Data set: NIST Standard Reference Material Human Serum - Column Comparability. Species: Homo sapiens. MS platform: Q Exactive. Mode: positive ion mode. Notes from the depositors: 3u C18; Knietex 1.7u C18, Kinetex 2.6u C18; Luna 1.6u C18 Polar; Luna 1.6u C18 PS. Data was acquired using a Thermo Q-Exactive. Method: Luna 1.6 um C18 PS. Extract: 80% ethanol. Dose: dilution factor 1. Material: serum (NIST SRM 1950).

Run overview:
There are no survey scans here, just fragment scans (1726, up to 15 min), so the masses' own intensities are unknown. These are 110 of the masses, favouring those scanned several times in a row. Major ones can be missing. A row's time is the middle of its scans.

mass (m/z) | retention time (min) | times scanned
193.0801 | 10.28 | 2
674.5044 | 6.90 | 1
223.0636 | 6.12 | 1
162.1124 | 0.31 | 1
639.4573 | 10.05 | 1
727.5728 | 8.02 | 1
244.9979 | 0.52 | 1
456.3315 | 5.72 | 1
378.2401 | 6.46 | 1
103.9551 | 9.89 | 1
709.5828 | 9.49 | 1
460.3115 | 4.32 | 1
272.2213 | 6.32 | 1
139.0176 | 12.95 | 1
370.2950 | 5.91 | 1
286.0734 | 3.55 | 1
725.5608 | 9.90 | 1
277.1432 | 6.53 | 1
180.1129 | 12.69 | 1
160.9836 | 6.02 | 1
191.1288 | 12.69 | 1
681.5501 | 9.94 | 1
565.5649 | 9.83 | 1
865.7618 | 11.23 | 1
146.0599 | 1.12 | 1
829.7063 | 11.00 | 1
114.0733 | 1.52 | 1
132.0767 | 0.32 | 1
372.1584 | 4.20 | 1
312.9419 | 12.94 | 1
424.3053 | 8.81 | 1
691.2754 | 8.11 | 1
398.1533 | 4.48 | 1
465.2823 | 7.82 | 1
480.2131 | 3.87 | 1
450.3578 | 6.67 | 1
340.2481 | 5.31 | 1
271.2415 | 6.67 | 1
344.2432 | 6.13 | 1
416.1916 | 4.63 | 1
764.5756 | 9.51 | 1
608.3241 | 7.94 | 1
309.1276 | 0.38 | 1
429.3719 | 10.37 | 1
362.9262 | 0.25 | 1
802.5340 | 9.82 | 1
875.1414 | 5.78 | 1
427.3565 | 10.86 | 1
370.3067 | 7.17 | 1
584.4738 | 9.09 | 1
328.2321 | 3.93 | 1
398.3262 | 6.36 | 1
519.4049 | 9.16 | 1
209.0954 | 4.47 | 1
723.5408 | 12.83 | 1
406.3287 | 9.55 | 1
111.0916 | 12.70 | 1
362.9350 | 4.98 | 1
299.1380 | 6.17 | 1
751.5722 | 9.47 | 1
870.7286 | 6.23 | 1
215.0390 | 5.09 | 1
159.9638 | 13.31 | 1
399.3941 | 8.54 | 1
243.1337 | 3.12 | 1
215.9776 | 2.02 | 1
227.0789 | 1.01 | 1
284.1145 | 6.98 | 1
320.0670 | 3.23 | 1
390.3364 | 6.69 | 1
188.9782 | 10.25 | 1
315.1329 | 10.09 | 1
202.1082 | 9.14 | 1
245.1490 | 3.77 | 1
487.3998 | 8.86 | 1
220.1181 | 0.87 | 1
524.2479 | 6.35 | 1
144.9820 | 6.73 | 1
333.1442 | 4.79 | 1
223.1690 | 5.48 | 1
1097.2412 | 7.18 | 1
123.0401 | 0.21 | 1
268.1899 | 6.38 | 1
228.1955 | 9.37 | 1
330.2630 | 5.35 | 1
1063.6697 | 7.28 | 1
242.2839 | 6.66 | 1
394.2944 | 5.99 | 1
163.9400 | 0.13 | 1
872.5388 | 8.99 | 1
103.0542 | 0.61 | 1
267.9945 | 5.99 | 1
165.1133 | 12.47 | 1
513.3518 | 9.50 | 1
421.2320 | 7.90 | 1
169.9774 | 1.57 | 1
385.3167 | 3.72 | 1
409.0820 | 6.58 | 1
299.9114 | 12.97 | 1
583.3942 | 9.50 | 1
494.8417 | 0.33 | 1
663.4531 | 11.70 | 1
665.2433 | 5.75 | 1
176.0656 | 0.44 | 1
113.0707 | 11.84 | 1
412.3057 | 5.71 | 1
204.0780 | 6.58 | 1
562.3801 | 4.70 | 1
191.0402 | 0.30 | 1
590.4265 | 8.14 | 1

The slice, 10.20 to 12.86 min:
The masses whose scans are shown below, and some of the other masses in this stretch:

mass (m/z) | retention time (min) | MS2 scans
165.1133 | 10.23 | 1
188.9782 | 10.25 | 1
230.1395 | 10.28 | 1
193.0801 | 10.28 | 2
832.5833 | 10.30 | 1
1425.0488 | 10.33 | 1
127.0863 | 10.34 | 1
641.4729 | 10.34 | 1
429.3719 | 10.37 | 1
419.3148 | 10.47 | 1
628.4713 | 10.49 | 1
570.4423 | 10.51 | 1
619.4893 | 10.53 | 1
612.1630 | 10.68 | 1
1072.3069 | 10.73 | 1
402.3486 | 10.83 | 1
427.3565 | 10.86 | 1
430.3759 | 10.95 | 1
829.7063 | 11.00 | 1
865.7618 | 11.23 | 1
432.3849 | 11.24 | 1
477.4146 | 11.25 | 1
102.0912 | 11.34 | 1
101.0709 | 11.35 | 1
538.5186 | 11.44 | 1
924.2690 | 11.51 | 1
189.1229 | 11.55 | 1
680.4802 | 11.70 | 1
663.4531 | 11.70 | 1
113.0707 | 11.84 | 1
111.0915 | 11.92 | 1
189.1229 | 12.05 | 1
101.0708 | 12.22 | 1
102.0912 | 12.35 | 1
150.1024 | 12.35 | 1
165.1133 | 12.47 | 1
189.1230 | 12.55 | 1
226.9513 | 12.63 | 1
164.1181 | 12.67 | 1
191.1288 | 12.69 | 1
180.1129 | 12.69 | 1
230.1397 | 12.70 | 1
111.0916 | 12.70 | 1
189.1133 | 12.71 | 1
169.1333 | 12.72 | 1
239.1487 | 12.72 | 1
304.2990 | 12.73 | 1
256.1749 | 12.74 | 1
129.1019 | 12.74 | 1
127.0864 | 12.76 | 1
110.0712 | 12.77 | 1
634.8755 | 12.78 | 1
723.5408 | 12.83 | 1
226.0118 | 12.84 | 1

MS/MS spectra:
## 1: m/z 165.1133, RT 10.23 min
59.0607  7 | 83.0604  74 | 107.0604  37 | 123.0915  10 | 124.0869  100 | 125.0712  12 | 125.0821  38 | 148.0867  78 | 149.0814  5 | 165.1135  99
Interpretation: The ion is C8H13N4+.
Assigned peaks: m/z 59.0607 C2H7N2+ (loss of C6H6N2); m/z 83.0604 C4H7N2+ (loss of C4H6N2); m/z 107.0604 C6H7N2+ (loss of C2H6N2); m/z 123.0915 C7H11N2+ (loss of CH2N2); m/z 124.0869 C6H10N3+ (loss of C2H3N); m/z 125.0821 C5H9N4+ (loss of C3H4); m/z 148.0867 C8H10N3+ (loss of NH3); m/z 149.0814 C7H9N4+ (loss of CH4); m/z 165.1135 C8H13N4+ (precursor)

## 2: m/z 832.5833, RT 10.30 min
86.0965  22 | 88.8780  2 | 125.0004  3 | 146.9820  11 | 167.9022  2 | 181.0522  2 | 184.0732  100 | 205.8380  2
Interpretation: C48H83NO8P+; most likely C48H82NO8P as [M+H]+. No structure assigned. Likely class: Glycerophospholipids.
Assigned peaks: m/z 86.0965 C5H12N+; m/z 184.0732 C5H15NO4P+

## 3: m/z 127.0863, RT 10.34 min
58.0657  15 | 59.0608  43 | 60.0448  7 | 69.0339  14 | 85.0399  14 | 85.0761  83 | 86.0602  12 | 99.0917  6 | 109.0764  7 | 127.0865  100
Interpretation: The ion is C6H11N2O+.
Assigned peaks: m/z 58.0657 C3H8N+ (loss of C3H3NO); m/z 59.0608 C2H7N2+ (loss of C4H4O); m/z 60.0448 C2H6NO+ (loss of C4H5N); m/z 69.0339 C4H5O+ (loss of C2H6N2); m/z 85.0399 C3H5N2O+ (loss of C3H6); m/z 85.0761 C4H9N2+ (loss of C2H2O); m/z 86.0602 C4H8NO+ (loss of C2H3N); m/z 99.0917 C5H11N2+ (loss of CO); m/z 109.0764 C6H9N2+ (loss of H2O); m/z 127.0865 C6H11N2O+ (precursor)

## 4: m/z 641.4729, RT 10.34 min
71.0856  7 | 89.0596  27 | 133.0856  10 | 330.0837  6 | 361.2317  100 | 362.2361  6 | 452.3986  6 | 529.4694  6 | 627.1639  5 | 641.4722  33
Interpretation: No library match. Formula candidates: C35H65N2O8+, score 0.43. Small ions: 89.0596 C4H9O2+, 71.0856 C5H11+. Commonly read as 89.0596 (polyethylene glycol unit), though other structures fit.

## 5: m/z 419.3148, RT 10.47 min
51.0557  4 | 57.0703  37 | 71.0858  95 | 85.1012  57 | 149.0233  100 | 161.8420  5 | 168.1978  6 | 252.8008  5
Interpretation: C26H43O4+ fits the precursor's mass; [M+H]+ of C26H42O4. Structure not assigned.
Assigned peaks: m/z 57.0703 C4H9+; m/z 71.0858 C5H11+; m/z 85.1012 C6H13+; m/z 149.0233 C8H5O3+

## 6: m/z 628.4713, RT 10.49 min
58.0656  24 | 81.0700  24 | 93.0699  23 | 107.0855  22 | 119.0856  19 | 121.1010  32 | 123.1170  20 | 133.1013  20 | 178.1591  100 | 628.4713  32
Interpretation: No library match. Formula candidates: C42H62NO3+, score 0.79; C34H66N3O5S+, score 0.20. Assuming C42H62NO3+: fragments: 178.1591 C12H20N+, 133.1013 C10H13+, 123.1170 C9H15+, 121.1010 C9H13+, 119.0856 C9H11+, 107.0855 C8H11+, 93.0699 C7H9+, 81.0700 C6H9+, 58.0656 C3H8N+.

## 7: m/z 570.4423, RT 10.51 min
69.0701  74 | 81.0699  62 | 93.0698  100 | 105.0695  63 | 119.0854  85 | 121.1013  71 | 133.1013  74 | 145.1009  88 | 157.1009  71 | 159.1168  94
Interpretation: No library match. Formula candidates: C36H61NO2P+, score 0.15. Small ions: 159.1168 C12H15+, 157.1009 C12H13+, 145.1009 C11H13+, 133.1013 C10H13+, 121.1013 C9H13+, 119.0854 C9H11+, 105.0695 C8H9+, 93.0698 C7H9+, 81.0699 C6H9+, 69.0701 C5H9+.

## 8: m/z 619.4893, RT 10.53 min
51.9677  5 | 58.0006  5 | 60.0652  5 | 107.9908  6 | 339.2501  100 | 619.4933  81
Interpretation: Ion formula probably C36H68NaO6+.
Assigned peaks: m/z 339.2501 C18H36NaO4+; m/z 619.4933 C36H68NaO6+ (precursor)

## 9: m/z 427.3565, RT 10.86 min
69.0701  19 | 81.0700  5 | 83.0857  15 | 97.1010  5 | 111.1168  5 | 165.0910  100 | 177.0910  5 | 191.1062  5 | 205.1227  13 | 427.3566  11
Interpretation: The ion is C29H47O2+. Likely class: Prenol lipids.
Assigned peaks: m/z 69.0701 C5H9+; m/z 81.0700 C6H9+; m/z 83.0857 C6H11+; m/z 97.1010 C7H13+; m/z 111.1168 C8H15+; m/z 165.0910 C10H13O2+; m/z 177.0910 C11H13O2+; m/z 191.1062 C12H15O2+; m/z 205.1227 C13H17O2+; m/z 427.3566 C29H47O2+ (precursor)

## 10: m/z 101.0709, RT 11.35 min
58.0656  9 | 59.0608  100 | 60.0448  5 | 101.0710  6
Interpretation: C4H9N2O+; most likely C4H8N2O as [M+H]+. No structure assigned.
Assigned peaks: m/z 58.0656 C3H8N+ (loss of HNCO); m/z 59.0608 C2H7N2+ (loss of C2H2O); m/z 60.0448 C2H6NO+ (loss of C2H3N); m/z 101.0710 C4H9N2O+ (precursor)

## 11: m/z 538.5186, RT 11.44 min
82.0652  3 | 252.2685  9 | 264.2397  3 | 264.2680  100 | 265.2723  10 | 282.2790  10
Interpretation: Fragments are those of a ceramide. Mass fits Cer 18:1;O2/16:0, C34H67NO3, as [M+H]+. Double-bond positions are not determined.
Assigned peaks: m/z 252.2685 C17H34N+; m/z 264.2680 C18H34N+; m/z 282.2790 C18H36NO+

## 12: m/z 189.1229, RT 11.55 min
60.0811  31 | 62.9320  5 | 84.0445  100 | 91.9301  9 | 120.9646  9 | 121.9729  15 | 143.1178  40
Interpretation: C8H17N2O3+; most likely C8H16N2O3 as [M+H]+. No structure assigned. Likely class: Carboxylic acids and derivatives.
Assigned peaks: m/z 60.0811 C3H10N+ (loss of C5H7NO3); m/z 84.0445 C4H6NO+ (loss of C4H11NO2); m/z 143.1178 C7H15N2O+ (loss of CH2O2)
Chance of each structure for C8H16N2O3 [M+H]+: CC(C)NC(=O)CCC(N)C(=O)O: 0.25; 2-amino-5-oxo-5-(propylamino)pentanoic acid, CCCNC(=O)CCC(N)C(=O)O: 0.12; DIBOA tetrahexose, C[N+](C)(C)C(CCC(N)=O)C(=O)[O-]: 0.06; none of these: 0.57

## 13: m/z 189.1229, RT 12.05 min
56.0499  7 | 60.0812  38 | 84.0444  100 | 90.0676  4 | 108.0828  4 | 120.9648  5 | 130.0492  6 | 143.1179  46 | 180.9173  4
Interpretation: C8H17N2O3+; most likely C8H16N2O3 as [M+H]+. No structure assigned. Likely class: Carboxylic acids and derivatives.
Assigned peaks: m/z 56.0499 C3H6N+ (loss of C5H11NO3); m/z 60.0812 C3H10N+ (loss of C5H7NO3); m/z 84.0444 C4H6NO+ (loss of C4H11NO2); m/z 130.0492 C5H8NO3+ (loss of C3H9N); m/z 143.1179 C7H15N2O+ (loss of CH2O2)
Chance of each structure for C8H16N2O3 [M+H]+: CC(C)NC(=O)CCC(N)C(=O)O: 0.25; 2-amino-5-oxo-5-(propylamino)pentanoic acid, CCCNC(=O)CCC(N)C(=O)O: 0.12; DIBOA tetrahexose, C[N+](C)(C)C(CCC(N)=O)C(=O)[O-]: 0.06; none of these: 0.57

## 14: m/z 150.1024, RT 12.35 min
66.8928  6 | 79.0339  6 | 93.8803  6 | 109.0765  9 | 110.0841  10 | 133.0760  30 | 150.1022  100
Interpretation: The ion is C8H12N3+.
Assigned peaks: m/z 109.0765 C6H9N2+ (loss of C2H3N); m/z 133.0760 C8H9N2+ (loss of NH3); m/z 150.1022 C8H12N3+ (precursor)

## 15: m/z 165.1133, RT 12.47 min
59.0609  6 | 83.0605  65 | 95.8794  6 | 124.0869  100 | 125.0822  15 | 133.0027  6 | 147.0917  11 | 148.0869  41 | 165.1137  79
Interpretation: The ion is C8H13N4+.
Assigned peaks: m/z 59.0609 C2H7N2+ (loss of C6H6N2); m/z 83.0605 C4H7N2+ (loss of C4H6N2); m/z 124.0869 C6H10N3+ (loss of C2H3N); m/z 125.0822 C5H9N4+ (loss of C3H4); m/z 148.0869 C8H10N3+ (loss of NH3); m/z 165.1137 C8H13N4+ (precursor)

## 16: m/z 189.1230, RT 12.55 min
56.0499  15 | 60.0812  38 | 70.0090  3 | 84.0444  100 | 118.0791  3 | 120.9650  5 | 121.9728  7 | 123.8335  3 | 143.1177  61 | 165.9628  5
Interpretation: C8H17N2O3+; most likely C8H16N2O3 as [M+H]+. No structure assigned. Likely class: Carboxylic acids and derivatives.
Assigned peaks: m/z 56.0499 C3H6N+ (loss of C5H11NO3); m/z 60.0812 C3H10N+ (loss of C5H7NO3); m/z 84.0444 C4H6NO+ (loss of C4H11NO2); m/z 143.1177 C7H15N2O+ (loss of CH2O2)
Chance of each structure for C8H16N2O3 [M+H]+: CC(C)NC(=O)CCC(N)C(=O)O: 0.25; 2-amino-5-oxo-5-(propylamino)pentanoic acid, CCCNC(=O)CCC(N)C(=O)O: 0.12; DIBOA tetrahexose, C[N+](C)(C)C(CCC(N)=O)C(=O)[O-]: 0.06; none of these: 0.57

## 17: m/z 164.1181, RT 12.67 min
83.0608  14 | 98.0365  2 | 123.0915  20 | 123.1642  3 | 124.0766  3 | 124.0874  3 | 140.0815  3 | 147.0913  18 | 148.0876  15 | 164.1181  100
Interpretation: The ion is C9H14N3+.
Assigned peaks: m/z 83.0608 C4H7N2+ (loss of C5H7N); m/z 123.0915 C7H11N2+ (loss of C2H3N); m/z 124.0874 C6H10N3+ (loss of C3H4); m/z 147.0913 C9H11N2+ (loss of NH3); m/z 148.0876 C8H10N3+ (loss of CH4); m/z 164.1181 C9H14N3+ (precursor)

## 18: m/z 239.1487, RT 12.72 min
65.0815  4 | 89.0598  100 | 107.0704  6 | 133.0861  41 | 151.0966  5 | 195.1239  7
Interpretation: The ion is C10H23O6+. Likely class: Organooxygen compounds.
Assigned peaks: m/z 89.0598 C4H9O2+ (loss of C6H14O4); m/z 107.0704 C4H11O3+ (loss of C6H12O3); m/z 133.0861 C6H13O3+ (loss of C4H10O3); m/z 151.0966 C6H15O4+ (loss of C4H8O2)

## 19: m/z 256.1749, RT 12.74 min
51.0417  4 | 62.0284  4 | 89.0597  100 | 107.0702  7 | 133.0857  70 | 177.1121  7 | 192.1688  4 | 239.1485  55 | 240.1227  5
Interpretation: [M+NH4]+ of C10H22O6; best candidate, uncertain: pentaethylene glycol, OCCOCCOCCOCCOCCO. Likely class: Organooxygen compounds.
Assigned peaks: m/z 89.0597 C4H9O2+; m/z 107.0702 C4H11O3+ (loss of C6H15NO3); m/z 133.0857 C6H13O3+; m/z 177.1121 C8H17O4+; m/z 239.1485 C10H23O6+ (loss of NH3)
Chance of each structure for C10H22O6 [M+NH4]+: pentaethylene glycol, OCCOCCOCCOCCOCCO: 0.50; none of these: 0.50

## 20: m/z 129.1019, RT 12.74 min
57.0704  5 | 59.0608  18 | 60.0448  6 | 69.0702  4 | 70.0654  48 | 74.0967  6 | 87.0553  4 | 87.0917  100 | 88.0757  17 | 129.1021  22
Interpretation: The ion is C6H13N2O+.
Assigned peaks: m/z 57.0704 C4H9+ (loss of C2H4N2O); m/z 59.0608 C2H7N2+ (loss of C4H6O); m/z 60.0448 C2H6NO+ (loss of C4H7N); m/z 70.0654 C4H8N+ (loss of C2H5NO); m/z 74.0967 C4H12N+ (loss of C2HNO); m/z 87.0917 C4H11N2+ (loss of C2H2O); m/z 88.0757 C4H10NO+ (loss of C2H3N); m/z 129.1021 C6H13N2O+ (precursor)

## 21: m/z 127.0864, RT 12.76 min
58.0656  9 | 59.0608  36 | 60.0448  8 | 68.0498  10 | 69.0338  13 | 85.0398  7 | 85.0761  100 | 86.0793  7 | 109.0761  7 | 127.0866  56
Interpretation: The ion is C6H11N2O+.
Assigned peaks: m/z 58.0656 C3H8N+ (loss of C3H3NO); m/z 59.0608 C2H7N2+ (loss of C4H4O); m/z 60.0448 C2H6NO+ (loss of C4H5N); m/z 68.0498 C4H6N+ (loss of C2H5NO); m/z 69.0338 C4H5O+ (loss of C2H6N2); m/z 85.0398 C3H5N2O+ (loss of C3H6); m/z 85.0761 C4H9N2+ (loss of C2H2O); m/z 109.0761 C6H9N2+ (loss of H2O); m/z 127.0866 C6H11N2O+ (precursor)

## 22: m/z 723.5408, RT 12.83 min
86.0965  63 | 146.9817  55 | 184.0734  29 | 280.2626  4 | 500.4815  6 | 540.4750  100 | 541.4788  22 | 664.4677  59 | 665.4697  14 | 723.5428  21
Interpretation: C39H77N2NaO6P+; most likely C39H77N2O6P as [M+Na]+. No structure assigned. Likely class: Sphingolipids.
Assigned peaks: m/z 86.0965 C5H12N+; m/z 146.9817 C2H5NaO4P+; m/z 664.4677 C36H68NNaO6P+ (loss of C3H9N); m/z 723.5428 C39H77N2NaO6P+ (precursor)

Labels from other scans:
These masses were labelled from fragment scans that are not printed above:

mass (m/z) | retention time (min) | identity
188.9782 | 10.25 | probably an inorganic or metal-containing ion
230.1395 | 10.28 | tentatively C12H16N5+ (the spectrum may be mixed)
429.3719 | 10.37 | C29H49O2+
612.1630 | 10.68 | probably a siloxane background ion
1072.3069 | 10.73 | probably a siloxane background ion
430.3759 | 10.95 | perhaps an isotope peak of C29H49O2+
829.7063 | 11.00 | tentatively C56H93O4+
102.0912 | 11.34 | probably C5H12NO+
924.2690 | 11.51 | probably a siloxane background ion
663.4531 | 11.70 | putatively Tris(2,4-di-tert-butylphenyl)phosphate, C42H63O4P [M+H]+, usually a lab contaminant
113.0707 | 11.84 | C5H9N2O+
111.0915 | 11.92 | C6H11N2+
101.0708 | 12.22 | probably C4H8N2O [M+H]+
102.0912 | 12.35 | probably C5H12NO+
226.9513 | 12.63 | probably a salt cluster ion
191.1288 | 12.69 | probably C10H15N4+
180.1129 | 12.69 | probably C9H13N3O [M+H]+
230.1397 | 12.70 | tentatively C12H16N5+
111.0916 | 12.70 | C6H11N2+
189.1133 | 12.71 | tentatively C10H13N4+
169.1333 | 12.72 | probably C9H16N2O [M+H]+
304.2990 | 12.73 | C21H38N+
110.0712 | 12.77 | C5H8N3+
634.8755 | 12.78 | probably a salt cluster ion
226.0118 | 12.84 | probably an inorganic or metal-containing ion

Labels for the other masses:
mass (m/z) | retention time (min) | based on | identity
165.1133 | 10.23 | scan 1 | C8H13N4+
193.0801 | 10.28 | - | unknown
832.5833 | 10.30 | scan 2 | probably C48H82NO8P [M+H]+
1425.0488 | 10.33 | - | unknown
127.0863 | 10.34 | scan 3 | C6H11N2O+
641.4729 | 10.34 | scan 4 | unknown
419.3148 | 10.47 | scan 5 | probably C26H42O4 [M+H]+
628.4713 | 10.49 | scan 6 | unknown
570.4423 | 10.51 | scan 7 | unknown
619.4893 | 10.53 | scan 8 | tentatively C36H68NaO6+
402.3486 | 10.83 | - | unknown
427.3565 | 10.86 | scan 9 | C29H47O2+
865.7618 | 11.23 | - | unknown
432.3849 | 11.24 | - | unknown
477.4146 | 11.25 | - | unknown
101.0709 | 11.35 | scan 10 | probably C4H8N2O [M+H]+
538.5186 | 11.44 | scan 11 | Cer 18:1;O2/16:0, C34H67NO3 [M+H]+
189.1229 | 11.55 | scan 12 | probably C8H16N2O3 [M+H]+
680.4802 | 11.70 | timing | probably [M+NH4]+ of the molecule that gives 663.4531 (putatively Tris(2,4-di-tert-butylphenyl)phosphate), usually a lab contaminant
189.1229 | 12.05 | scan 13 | probably C8H16N2O3 [M+H]+
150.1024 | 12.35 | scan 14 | C8H12N3+
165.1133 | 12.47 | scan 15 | C8H13N4+
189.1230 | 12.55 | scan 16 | probably C8H16N2O3 [M+H]+
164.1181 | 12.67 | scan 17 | C9H14N3+
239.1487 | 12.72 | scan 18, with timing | probably [M+H]+ of the molecule that gives 256.1749 (tentatively pentaethylene glycol), usually a lab contaminant
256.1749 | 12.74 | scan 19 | tentatively pentaethylene glycol, C10H22O6 [M+NH4]+, usually a lab contaminant
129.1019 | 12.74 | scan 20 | C6H13N2O+
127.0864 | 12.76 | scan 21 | C6H11N2O+
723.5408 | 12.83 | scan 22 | probably C39H77N2O6P [M+Na]+

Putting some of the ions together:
- At 11.70 min, 2 masses probably come from one molecule, putatively Tris(2,4-di-tert-butylphenyl)phosphate (C42H63O4P), usually a lab contaminant: 663.4531 [M+H]+ and 680.4802 [M+NH4]+.
- At 12.74 min, 2 masses probably come from one molecule, tentatively pentaethylene glycol (C10H22O6), usually a lab contaminant: 256.1749 [M+NH4]+ and 239.1487 [M+H]+.